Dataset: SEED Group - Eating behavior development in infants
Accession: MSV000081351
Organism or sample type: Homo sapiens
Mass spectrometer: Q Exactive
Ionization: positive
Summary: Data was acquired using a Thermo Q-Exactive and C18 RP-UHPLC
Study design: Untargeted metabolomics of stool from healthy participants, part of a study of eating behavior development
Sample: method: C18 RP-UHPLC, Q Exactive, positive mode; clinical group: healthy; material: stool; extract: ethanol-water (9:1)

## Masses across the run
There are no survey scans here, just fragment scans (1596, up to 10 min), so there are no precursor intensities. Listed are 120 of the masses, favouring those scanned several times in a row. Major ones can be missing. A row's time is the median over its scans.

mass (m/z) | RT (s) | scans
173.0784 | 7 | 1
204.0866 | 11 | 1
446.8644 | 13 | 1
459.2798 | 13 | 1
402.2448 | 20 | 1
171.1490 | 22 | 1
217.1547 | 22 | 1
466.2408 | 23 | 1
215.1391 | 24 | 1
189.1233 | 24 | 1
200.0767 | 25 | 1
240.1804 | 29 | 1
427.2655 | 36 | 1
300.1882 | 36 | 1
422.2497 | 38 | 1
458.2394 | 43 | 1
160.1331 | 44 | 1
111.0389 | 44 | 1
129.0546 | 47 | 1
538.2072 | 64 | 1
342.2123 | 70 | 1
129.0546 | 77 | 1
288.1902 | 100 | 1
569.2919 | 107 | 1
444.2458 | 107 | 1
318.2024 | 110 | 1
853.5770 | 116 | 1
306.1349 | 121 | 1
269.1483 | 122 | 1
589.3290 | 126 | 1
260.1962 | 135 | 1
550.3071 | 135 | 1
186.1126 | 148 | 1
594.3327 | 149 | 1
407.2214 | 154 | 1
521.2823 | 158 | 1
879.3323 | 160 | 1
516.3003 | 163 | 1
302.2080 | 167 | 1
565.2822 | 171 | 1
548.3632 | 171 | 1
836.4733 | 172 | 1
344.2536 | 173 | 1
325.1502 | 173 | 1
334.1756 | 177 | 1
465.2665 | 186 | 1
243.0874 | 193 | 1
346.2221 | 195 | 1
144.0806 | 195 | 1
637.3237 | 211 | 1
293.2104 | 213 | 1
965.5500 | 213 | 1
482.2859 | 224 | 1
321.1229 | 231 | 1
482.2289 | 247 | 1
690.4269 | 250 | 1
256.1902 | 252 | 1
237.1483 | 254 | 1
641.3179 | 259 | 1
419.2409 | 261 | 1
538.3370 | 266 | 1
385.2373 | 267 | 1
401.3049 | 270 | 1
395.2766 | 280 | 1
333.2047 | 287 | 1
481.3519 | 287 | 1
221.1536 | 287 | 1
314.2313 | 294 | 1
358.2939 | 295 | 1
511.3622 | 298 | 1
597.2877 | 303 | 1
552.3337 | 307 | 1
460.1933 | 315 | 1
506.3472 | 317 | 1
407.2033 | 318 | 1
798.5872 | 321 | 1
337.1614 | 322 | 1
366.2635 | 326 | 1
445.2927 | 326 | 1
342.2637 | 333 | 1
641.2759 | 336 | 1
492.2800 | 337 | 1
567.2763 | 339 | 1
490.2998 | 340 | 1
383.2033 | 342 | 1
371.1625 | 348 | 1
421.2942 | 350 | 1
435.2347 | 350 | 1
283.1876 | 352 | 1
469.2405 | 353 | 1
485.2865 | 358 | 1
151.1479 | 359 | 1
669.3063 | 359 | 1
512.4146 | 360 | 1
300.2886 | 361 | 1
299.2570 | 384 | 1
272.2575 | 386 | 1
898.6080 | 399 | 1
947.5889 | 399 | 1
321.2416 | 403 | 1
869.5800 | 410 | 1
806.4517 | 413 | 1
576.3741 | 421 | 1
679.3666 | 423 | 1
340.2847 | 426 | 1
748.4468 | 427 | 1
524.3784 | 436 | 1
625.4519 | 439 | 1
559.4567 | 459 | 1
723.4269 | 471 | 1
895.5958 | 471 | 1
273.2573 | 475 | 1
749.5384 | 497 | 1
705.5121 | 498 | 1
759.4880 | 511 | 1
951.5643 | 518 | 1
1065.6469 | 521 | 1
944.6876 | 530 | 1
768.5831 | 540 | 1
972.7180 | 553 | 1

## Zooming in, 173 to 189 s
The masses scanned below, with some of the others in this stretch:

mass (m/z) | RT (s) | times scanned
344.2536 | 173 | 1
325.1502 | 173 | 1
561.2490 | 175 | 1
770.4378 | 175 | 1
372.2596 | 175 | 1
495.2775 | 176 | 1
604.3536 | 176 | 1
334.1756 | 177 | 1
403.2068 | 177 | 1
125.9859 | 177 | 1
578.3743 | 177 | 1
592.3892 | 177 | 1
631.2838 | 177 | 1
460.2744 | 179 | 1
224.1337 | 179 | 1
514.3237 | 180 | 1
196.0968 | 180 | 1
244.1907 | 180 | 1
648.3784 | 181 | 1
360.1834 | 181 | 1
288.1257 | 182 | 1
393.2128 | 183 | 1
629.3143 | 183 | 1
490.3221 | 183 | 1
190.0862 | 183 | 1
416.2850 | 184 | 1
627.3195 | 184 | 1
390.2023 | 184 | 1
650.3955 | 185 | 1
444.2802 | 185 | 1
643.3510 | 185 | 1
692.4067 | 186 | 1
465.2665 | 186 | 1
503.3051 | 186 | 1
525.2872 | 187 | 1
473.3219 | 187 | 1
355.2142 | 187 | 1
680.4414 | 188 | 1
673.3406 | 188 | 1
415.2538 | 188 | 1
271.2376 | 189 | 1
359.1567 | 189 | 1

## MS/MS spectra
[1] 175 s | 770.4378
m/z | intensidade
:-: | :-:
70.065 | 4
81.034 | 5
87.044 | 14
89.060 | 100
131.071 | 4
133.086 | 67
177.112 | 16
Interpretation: Small ions: 89.060 C4H9O2+, 87.044 C4H7O2+, 81.034 C5H5O+. Commonly read as 89.060 (polyethylene glycol unit), though other structures fit. Formula: undetermined. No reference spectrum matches.

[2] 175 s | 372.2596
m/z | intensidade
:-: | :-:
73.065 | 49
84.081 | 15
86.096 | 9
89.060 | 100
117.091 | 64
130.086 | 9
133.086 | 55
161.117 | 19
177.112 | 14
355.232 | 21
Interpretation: Likely CCOCCOCCOCCOCCOCCOCCOCCO (C16H34O8, [M+NH4]+). Class: Organooxygen compounds.
Structure candidates for C16H34O8 [M+NH4]+, most likely first:
- CCOCCOCCOCCOCCOCCOCCOCCO: 0.72
- other: 0.28
Peaks:
- 73.065 C4H9O+ (*CCOCC)
- 89.060 C4H9O2+
- 117.091 C6H13O2+ (*CCOCCOCC)
- 161.117 C8H17O3+ (*CCOCCOCCOCC)
- 177.112 C8H17O4+
- 355.232 C16H35O8+

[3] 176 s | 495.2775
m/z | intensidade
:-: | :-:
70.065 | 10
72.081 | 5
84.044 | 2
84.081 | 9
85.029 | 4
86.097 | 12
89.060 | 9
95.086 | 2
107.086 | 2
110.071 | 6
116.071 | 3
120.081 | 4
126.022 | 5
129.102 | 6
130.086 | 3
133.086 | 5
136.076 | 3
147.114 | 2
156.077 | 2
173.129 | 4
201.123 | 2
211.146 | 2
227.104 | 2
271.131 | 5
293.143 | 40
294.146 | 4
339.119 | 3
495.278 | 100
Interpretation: Tentative composition C22H40N4NaO7+. Another ion of the same compound would help confirm this.
Peaks:
- 70.065 C4H8N+
- 72.081 C4H10N+
- 84.044 C4H6NO+
- 84.081 C5H10N+
- 85.029 C4H5O2+
- 86.097 C5H12N+
- 89.060 C4H9O2+
- 95.086 C7H11+
- 107.086 C8H11+
- 110.071 C5H8N3+
- 116.071 C5H10NO2+
- 120.081 C8H10N+
- 129.102 C6H13N2O+
- 130.086 C6H12NO2+
- 136.076 C8H10NO+
- 156.077 C6H10N3O2+
- 173.129 C8H17N2O2+
- 201.123 C9H17N2O3+
- 271.131 C15H20NaO3+
- 293.143 C8H22N4NaO6+
- 495.278 C22H40N4NaO7+ (precursor)

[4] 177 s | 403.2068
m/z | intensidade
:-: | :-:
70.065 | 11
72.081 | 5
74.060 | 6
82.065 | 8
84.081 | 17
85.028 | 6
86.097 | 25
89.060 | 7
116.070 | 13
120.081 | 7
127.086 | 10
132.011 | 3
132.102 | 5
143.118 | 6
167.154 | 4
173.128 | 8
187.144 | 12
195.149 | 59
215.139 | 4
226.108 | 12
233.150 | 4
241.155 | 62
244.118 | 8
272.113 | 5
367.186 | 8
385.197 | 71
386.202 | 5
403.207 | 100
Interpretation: Tentative composition C18H31N2O8+.
Peaks:
- 70.065 C4H8N+
- 72.081 C4H10N+
- 74.060 C3H8NO+
- 82.065 C5H8N+
- 84.081 C5H10N+
- 85.028 C4H5O2+
- 86.097 C5H12N+
- 89.060 C4H9O2+
- 116.070 C5H10NO2+
- 120.081 C8H10N+
- 127.086 C6H11N2O+
- 132.102 C6H14NO2+
- 143.118 C7H15N2O+
- 167.154 C10H19N2+
- 173.128 C8H17N2O2+
- 187.144 C9H19N2O2+
- 195.149 C11H19N2O+
- 215.139 C10H19N2O3+
- 226.108 C11H16NO4+
- 233.150 C10H21N2O4+
- 241.155 C12H21N2O3+
- 244.118 C11H18NO5+
- 272.113 C12H18NO6+
- 367.186 C18H27N2O6+
- 385.197 C18H29N2O7+
- 403.207 C18H31N2O8+ (precursor)

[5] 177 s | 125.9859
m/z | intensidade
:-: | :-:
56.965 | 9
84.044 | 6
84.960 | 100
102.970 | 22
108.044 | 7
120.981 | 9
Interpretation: Probably not a sample metabolite as such: calcium adduct ion, CaC3H4NO2+.

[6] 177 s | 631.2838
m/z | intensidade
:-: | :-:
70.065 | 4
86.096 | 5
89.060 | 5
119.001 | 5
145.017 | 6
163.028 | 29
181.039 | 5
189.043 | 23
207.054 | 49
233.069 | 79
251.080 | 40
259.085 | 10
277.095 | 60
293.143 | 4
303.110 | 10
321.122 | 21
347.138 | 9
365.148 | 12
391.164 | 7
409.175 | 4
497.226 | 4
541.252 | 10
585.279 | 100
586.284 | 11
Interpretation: Losses from the precursor: CH2O2 to 585.279. Small ions: 89.060 C4H9O2+, 86.096 C5H12N+. Formula: undetermined. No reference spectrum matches.

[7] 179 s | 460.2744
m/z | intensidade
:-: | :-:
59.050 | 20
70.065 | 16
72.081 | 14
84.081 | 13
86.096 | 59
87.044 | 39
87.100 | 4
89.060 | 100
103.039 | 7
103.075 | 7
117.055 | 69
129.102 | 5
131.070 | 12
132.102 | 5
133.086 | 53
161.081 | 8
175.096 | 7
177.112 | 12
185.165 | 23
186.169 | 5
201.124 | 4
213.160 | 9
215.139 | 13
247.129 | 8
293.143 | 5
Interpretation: Tentative composition C19H42NO11+.
Peaks:
- 59.050 C3H7O+
- 87.044 C4H7O2+
- 89.060 C4H9O2+
- 103.039 C4H7O3+
- 103.075 C5H11O2+
- 117.055 C5H9O3+
- 131.070 C6H11O3+
- 161.081 C7H13O4+
- 175.096 C8H15O4+
- 177.112 C8H17O4+

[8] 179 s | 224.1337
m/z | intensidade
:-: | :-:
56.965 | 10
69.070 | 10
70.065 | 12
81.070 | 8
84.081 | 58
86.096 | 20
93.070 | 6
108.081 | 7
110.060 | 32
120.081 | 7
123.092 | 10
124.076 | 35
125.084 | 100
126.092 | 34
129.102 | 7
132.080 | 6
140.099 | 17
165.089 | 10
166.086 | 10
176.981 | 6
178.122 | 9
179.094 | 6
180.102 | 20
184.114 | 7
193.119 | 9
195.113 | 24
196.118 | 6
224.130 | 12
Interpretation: Formula: undetermined. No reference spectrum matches.

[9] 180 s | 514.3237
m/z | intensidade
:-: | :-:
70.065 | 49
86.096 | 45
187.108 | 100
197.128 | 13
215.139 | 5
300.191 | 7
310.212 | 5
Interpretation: Tentative composition C24H44N5O7+.
Peaks:
- 70.065 C4H8N+
- 86.096 C5H12N+
- 187.108 C8H15N2O3+
- 197.128 C10H17N2O2+
- 215.139 C10H19N2O3+
- 300.191 C14H26N3O4+
- 310.212 C16H28N3O3+

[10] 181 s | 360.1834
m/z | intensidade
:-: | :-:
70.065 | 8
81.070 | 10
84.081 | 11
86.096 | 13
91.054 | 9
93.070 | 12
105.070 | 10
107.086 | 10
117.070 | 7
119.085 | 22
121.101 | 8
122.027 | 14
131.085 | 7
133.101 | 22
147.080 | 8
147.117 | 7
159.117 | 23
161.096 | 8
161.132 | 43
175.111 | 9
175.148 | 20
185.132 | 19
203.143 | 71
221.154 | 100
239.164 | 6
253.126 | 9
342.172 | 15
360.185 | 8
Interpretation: C17H30NO5S+; most likely C17H29NO5S as [M+H]+. No structure assigned.
Peaks:
- 70.065 C4H8N+
- 81.070 C6H9+
- 84.081 C5H10N+
- 86.096 C5H12N+
- 91.054 C7H7+
- 93.070 C7H9+
- 105.070 C8H9+
- 107.086 C8H11+
- 117.070 C9H9+
- 119.085 C9H11+
- 122.027 C3H8NO2S+
- 131.085 C10H11+
- 147.080 C10H11O+
- 147.117 C11H15+
- 159.117 C12H15+
- 161.096 C11H13O+
- 161.132 C12H17+
- 175.111 C12H15O+
- 175.148 C13H19+
- 185.132 C14H17+
- 203.143 C14H19O+
- 221.154 C14H21O2+
- 239.164 C14H23O3+
- 253.126 C14H21O2S+
- 342.172 C17H28NO4S+
- 360.185 C17H30NO5S+ (precursor)

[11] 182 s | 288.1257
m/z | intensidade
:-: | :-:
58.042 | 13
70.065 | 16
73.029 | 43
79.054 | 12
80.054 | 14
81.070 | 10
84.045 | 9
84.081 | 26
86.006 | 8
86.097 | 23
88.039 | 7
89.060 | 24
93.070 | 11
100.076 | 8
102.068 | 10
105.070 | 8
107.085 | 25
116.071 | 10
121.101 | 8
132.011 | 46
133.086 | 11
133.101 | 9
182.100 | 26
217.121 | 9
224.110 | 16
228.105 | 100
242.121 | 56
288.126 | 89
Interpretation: C13H22NO4S+; most likely C13H21NO4S as [M+H]+. No structure assigned.
Peaks:
- 70.065 C4H8N+
- 73.029 C3H5O2+
- 79.054 C6H7+
- 81.070 C6H9+
- 84.045 C4H6NO+
- 84.081 C5H10N+
- 86.006 C3H4NS+
- 86.097 C5H12N+
- 88.039 C3H6NO2+
- 89.060 C4H9O2+
- 93.070 C7H9+
- 100.076 C5H10NO+
- 105.070 C8H9+
- 107.085 C8H11+
- 116.071 C5H10NO2+
- 132.011 C4H6NO2S+
- 182.100 C10H16NS+
- 224.110 C12H18NOS+
- 228.105 C11H18NO2S+
- 242.121 C12H20NO2S+
- 288.126 C13H22NO4S+ (precursor)

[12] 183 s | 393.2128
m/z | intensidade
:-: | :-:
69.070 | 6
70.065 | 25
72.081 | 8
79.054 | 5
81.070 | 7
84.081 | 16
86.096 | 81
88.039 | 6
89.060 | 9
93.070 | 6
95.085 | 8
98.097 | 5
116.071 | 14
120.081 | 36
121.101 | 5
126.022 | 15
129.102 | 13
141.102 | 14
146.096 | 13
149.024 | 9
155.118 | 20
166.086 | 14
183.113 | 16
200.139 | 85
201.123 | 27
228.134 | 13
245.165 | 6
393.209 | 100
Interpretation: Small ions: 146.096 C10H12N+, 129.102 C6H13N2O+, 120.081 C8H10N+, 116.071 C5H10NO2+, 98.097 C6H12N+, 95.085 C7H11+, 93.070 C7H9+, 89.060 C4H9O2+, 88.039 C3H6NO2+, 86.096 C5H12N+, 84.081 C5H10N+, 81.070 C6H9+, 79.054 C6H7+, 72.081 C4H10N+, 70.065 C4H8N+, 69.070 C5H9+. Commonly read as 120.081 (phenylalanine immonium), 86.096 (leucine or isoleucine immonium), 84.081 (lysine or pipecolate immonium), though other structures fit. Formula candidates: C19H29N4O5+ 0.20. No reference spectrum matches. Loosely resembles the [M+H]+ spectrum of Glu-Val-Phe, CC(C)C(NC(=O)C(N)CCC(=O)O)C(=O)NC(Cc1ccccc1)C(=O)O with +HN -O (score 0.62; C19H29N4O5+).

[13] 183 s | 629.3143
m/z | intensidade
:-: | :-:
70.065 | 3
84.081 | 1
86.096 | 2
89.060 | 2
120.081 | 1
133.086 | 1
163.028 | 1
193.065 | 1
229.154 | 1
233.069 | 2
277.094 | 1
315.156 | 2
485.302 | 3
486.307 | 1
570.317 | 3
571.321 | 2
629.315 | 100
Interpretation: Small ions: 120.081 C8H10N+, 89.060 C4H9O2+, 86.096 C5H12N+, 84.081 C5H10N+, 70.065 C4H8N+. Commonly read as 120.081 (phenylalanine immonium), 89.060 (polyethylene glycol unit), 86.096 (leucine or isoleucine immonium), though other structures fit. Formula: undetermined. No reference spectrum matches.

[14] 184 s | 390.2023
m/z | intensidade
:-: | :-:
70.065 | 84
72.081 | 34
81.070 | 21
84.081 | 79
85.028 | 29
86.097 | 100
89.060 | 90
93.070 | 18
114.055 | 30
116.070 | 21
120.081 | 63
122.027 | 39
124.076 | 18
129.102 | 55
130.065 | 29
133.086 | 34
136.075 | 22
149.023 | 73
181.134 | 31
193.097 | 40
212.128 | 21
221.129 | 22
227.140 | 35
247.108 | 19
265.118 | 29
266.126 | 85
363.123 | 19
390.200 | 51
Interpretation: Tentative composition C20H28N3O5+. Another ion of the same compound would help confirm this.
Peaks:
- 70.065 C4H8N+
- 72.081 C4H10N+
- 81.070 C6H9+
- 84.081 C5H10N+
- 85.028 C4H5O2+
- 86.097 C5H12N+
- 93.070 C7H9+
- 114.055 C5H8NO2+
- 116.070 C5H10NO2+
- 120.081 C8H10N+
- 124.076 C7H10NO+
- 129.102 C6H13N2O+
- 130.065 C9H8N+
- 136.075 C8H10NO+
- 149.023 C8H5O3+
- 181.134 C10H17N2O+
- 193.097 C10H13N2O2+
- 212.128 C11H18NO3+
- 221.129 C12H17N2O2+
- 227.140 C11H19N2O3+
- 247.108 C13H15N2O3+
- 265.118 C13H17N2O4+
- 266.126 C13H18N2O4+•
- 390.200 C20H28N3O5+ (precursor)

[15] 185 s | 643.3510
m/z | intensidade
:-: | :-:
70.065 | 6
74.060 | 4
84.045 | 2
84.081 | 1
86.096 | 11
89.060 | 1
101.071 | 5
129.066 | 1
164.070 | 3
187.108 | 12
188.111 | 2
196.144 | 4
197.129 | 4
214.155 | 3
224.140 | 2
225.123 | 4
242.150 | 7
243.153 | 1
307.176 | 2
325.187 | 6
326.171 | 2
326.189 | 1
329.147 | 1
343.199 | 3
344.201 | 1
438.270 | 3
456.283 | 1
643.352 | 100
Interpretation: Small ions: 129.066 C5H9N2O2+, 101.071 C4H9N2O+, 89.060 C4H9O2+, 86.096 C5H12N+, 84.081 C5H10N+, 84.045 C4H6NO+, 74.060 C3H8NO+, 70.065 C4H8N+. Commonly read as 86.096 (leucine or isoleucine immonium), 84.045 (glutamate or glutamine fragment), 70.065 (proline immonium), though other structures fit. Formula: undetermined. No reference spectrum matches.

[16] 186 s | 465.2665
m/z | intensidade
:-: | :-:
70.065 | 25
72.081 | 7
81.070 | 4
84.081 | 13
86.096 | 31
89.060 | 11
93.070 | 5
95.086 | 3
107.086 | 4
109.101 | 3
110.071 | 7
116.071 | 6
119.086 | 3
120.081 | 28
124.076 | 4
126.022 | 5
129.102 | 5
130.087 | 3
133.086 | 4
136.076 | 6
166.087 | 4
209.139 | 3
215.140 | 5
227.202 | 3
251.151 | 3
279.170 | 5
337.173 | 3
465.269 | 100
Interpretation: Small ions: 136.076 C8H10NO+, 130.087 C6H12NO2+, 129.102 C6H13N2O+, 124.076 C7H10NO+, 120.081 C8H10N+, 119.086 C9H11+, 116.071 C5H10NO2+, 109.101 C8H13+, 107.086 C8H11+, 95.086 C7H11+, 93.070 C7H9+, 89.060 C4H9O2+, 86.096 C5H12N+, 84.081 C5H10N+, 81.070 C6H9+, 72.081 C4H10N+, 70.065 C4H8N+. Commonly read as 136.076 (tyrosine immonium), 120.081 (phenylalanine immonium), 89.060 (polyethylene glycol unit), though other structures fit. Formula candidates: C18H37N6O8+ 0.12. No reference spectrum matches.

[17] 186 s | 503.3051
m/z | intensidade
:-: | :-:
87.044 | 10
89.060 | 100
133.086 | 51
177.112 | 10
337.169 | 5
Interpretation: C22H46O12, seen as [M+H]+. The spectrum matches undecaethylene glycol, OCCOCCOCCOCCOCCOCCOCCOCCOCCOCCOCCO (MSI level 2). Isomers are not excluded.
Peaks:
- 87.044 C4H7O2+
- 89.060 C4H9O2+ (*CCOCCO)
- 177.112 C8H17O4+ (*CCOCCOCCOCCO)

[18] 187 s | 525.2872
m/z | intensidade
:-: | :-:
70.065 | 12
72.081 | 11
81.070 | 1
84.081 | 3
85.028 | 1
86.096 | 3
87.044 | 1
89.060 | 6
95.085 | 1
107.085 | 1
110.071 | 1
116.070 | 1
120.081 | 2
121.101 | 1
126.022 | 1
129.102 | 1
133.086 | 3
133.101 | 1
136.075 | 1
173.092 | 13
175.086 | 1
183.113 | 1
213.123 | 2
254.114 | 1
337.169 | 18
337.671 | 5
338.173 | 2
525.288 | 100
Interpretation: Elutes with scan 17, and the two masses fit one molecule, C22H46O12, as [M+H]+ there and [M+Na]+ here. From this scan alone: Small ions: 173.092 C7H13N2O3+, 120.081 C8H10N+, 116.070 C5H10NO2+, 110.071 C5H8N3+, 95.085 C7H11+, 89.060 C4H9O2+, 87.044 C4H7O2+, 86.096 C5H12N+, 85.028 C4H5O2+, 84.081 C5H10N+, 72.081 C4H10N+, 70.065 C4H8N+. Commonly read as 89.060 (polyethylene glycol unit), 86.096 (leucine or isoleucine immonium), 70.065 (proline immonium), though other structures fit. Formula: undetermined. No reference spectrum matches.

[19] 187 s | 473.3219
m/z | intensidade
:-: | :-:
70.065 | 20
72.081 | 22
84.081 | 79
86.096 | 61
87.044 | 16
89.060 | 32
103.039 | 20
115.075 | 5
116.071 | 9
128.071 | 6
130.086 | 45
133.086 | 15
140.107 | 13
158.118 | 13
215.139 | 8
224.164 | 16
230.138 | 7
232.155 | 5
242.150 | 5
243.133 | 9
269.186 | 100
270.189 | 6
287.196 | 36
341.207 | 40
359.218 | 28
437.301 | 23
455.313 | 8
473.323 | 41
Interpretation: C24H45N2O7+; most likely C24H44N2O7 as [M+H]+. No structure assigned.
Peaks:
- 70.065 C4H8N+
- 72.081 C4H10N+
- 84.081 C5H10N+
- 86.096 C5H12N+
- 87.044 C4H7O2+
- 103.039 C4H7O3+
- 115.075 C6H11O2+
- 116.071 C5H10NO2+
- 128.071 C6H10NO2+
- 130.086 C6H12NO2+
- 140.107 C8H14NO+
- 158.118 C8H16NO2+
- 215.139 C10H19N2O3+
- 224.164 C13H22NO2+
- 230.138 C11H20NO4+
- 232.155 C11H22NO4+
- 243.133 C11H19N2O4+
- 269.186 C14H25N2O3+
- 287.196 C14H27N2O4+
- 341.207 C17H29N2O5+
- 359.218 C17H31N2O6+
- 437.301 C24H41N2O5+
- 455.313 C24H43N2O6+
- 473.323 C24H45N2O7+ (precursor)

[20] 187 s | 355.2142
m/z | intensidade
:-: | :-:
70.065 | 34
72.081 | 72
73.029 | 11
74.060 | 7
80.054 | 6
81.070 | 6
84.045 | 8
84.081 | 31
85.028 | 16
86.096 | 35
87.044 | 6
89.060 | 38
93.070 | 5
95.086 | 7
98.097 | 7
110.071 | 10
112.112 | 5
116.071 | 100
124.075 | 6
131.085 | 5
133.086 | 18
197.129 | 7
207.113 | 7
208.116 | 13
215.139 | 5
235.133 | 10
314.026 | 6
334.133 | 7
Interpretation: Small ions: 116.071 C5H10NO2+, 98.097 C6H12N+, 95.086 C7H11+, 89.060 C4H9O2+, 87.044 C4H7O2+, 86.096 C5H12N+, 85.028 C4H5O2+, 84.081 C5H10N+, 84.045 C4H6NO+, 81.070 C6H9+, 74.060 C3H8NO+, 73.029 C3H5O2+, 72.081 C4H10N+, 70.065 C4H8N+. Commonly read as 89.060 (polyethylene glycol unit), 86.096 (leucine or isoleucine immonium), 84.081 (lysine or pipecolate immonium), though other structures fit. Formula: undetermined. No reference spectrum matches.

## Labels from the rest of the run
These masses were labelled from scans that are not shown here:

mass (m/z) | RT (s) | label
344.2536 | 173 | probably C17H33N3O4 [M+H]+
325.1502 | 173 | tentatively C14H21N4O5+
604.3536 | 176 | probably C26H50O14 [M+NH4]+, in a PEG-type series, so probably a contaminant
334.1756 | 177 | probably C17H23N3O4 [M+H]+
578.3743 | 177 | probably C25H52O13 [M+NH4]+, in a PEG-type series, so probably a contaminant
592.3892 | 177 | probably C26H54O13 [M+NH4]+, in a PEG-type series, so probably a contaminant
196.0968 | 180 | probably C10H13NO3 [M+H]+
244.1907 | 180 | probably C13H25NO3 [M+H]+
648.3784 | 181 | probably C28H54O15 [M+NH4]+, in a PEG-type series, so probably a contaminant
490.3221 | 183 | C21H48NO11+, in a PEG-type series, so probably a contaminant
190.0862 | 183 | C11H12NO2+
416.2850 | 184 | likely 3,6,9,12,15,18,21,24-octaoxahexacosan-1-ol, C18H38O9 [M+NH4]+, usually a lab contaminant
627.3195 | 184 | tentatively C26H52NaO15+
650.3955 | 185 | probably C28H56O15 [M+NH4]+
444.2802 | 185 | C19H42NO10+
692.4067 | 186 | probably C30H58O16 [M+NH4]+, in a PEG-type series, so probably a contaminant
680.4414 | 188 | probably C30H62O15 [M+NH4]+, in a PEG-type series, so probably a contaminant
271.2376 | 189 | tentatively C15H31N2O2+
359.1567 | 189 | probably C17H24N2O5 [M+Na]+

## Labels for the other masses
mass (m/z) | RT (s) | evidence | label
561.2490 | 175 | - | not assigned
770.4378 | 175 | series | likely an ethoxylated polymer, in a series 44.026 Da apart in neutral mass
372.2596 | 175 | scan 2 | likely CCOCCOCCOCCOCCOCCOCCOCCO, C16H34O8 [M+NH4]+, usually a lab contaminant
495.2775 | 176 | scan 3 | tentatively C22H40N4NaO7+
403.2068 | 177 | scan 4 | tentatively C18H31N2O8+
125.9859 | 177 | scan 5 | probably a calcium adduct ion
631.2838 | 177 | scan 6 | not assigned
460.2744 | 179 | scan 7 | tentatively C19H42NO11+
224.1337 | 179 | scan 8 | not assigned
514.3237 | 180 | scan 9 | tentatively C24H44N5O7+
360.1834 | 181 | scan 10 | probably C17H29NO5S [M+H]+
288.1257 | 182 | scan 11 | probably C13H21NO4S [M+H]+
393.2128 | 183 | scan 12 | not assigned
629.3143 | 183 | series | likely an ethoxylated polymer, in a series 44.026 Da apart in neutral mass
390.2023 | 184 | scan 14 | tentatively C20H28N3O5+
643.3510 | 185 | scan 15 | not assigned
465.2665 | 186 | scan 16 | not assigned
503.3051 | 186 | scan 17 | putatively undecaethylene glycol, C22H46O12 [M+H]+, usually a lab contaminant
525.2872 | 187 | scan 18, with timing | probably [M+Na]+ of the molecule that gives 503.3051 (putatively undecaethylene glycol), usually a lab contaminant
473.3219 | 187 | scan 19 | probably C24H44N2O7 [M+H]+
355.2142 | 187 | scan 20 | not assigned
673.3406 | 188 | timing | probably [2M+H]+ of the molecule that gives 359.1567 (C17H24N2O5)
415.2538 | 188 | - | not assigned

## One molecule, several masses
- At 186 s, 2 masses probably come from one molecule, putatively undecaethylene glycol (C22H46O12), usually a lab contaminant: 503.3051 [M+H]+ and 525.2872 [M+Na]+.
- At 189 s, 2 masses probably come from one molecule, C17H24N2O5: 359.1567 [M+Na]+ and 673.3406 [2M+H]+.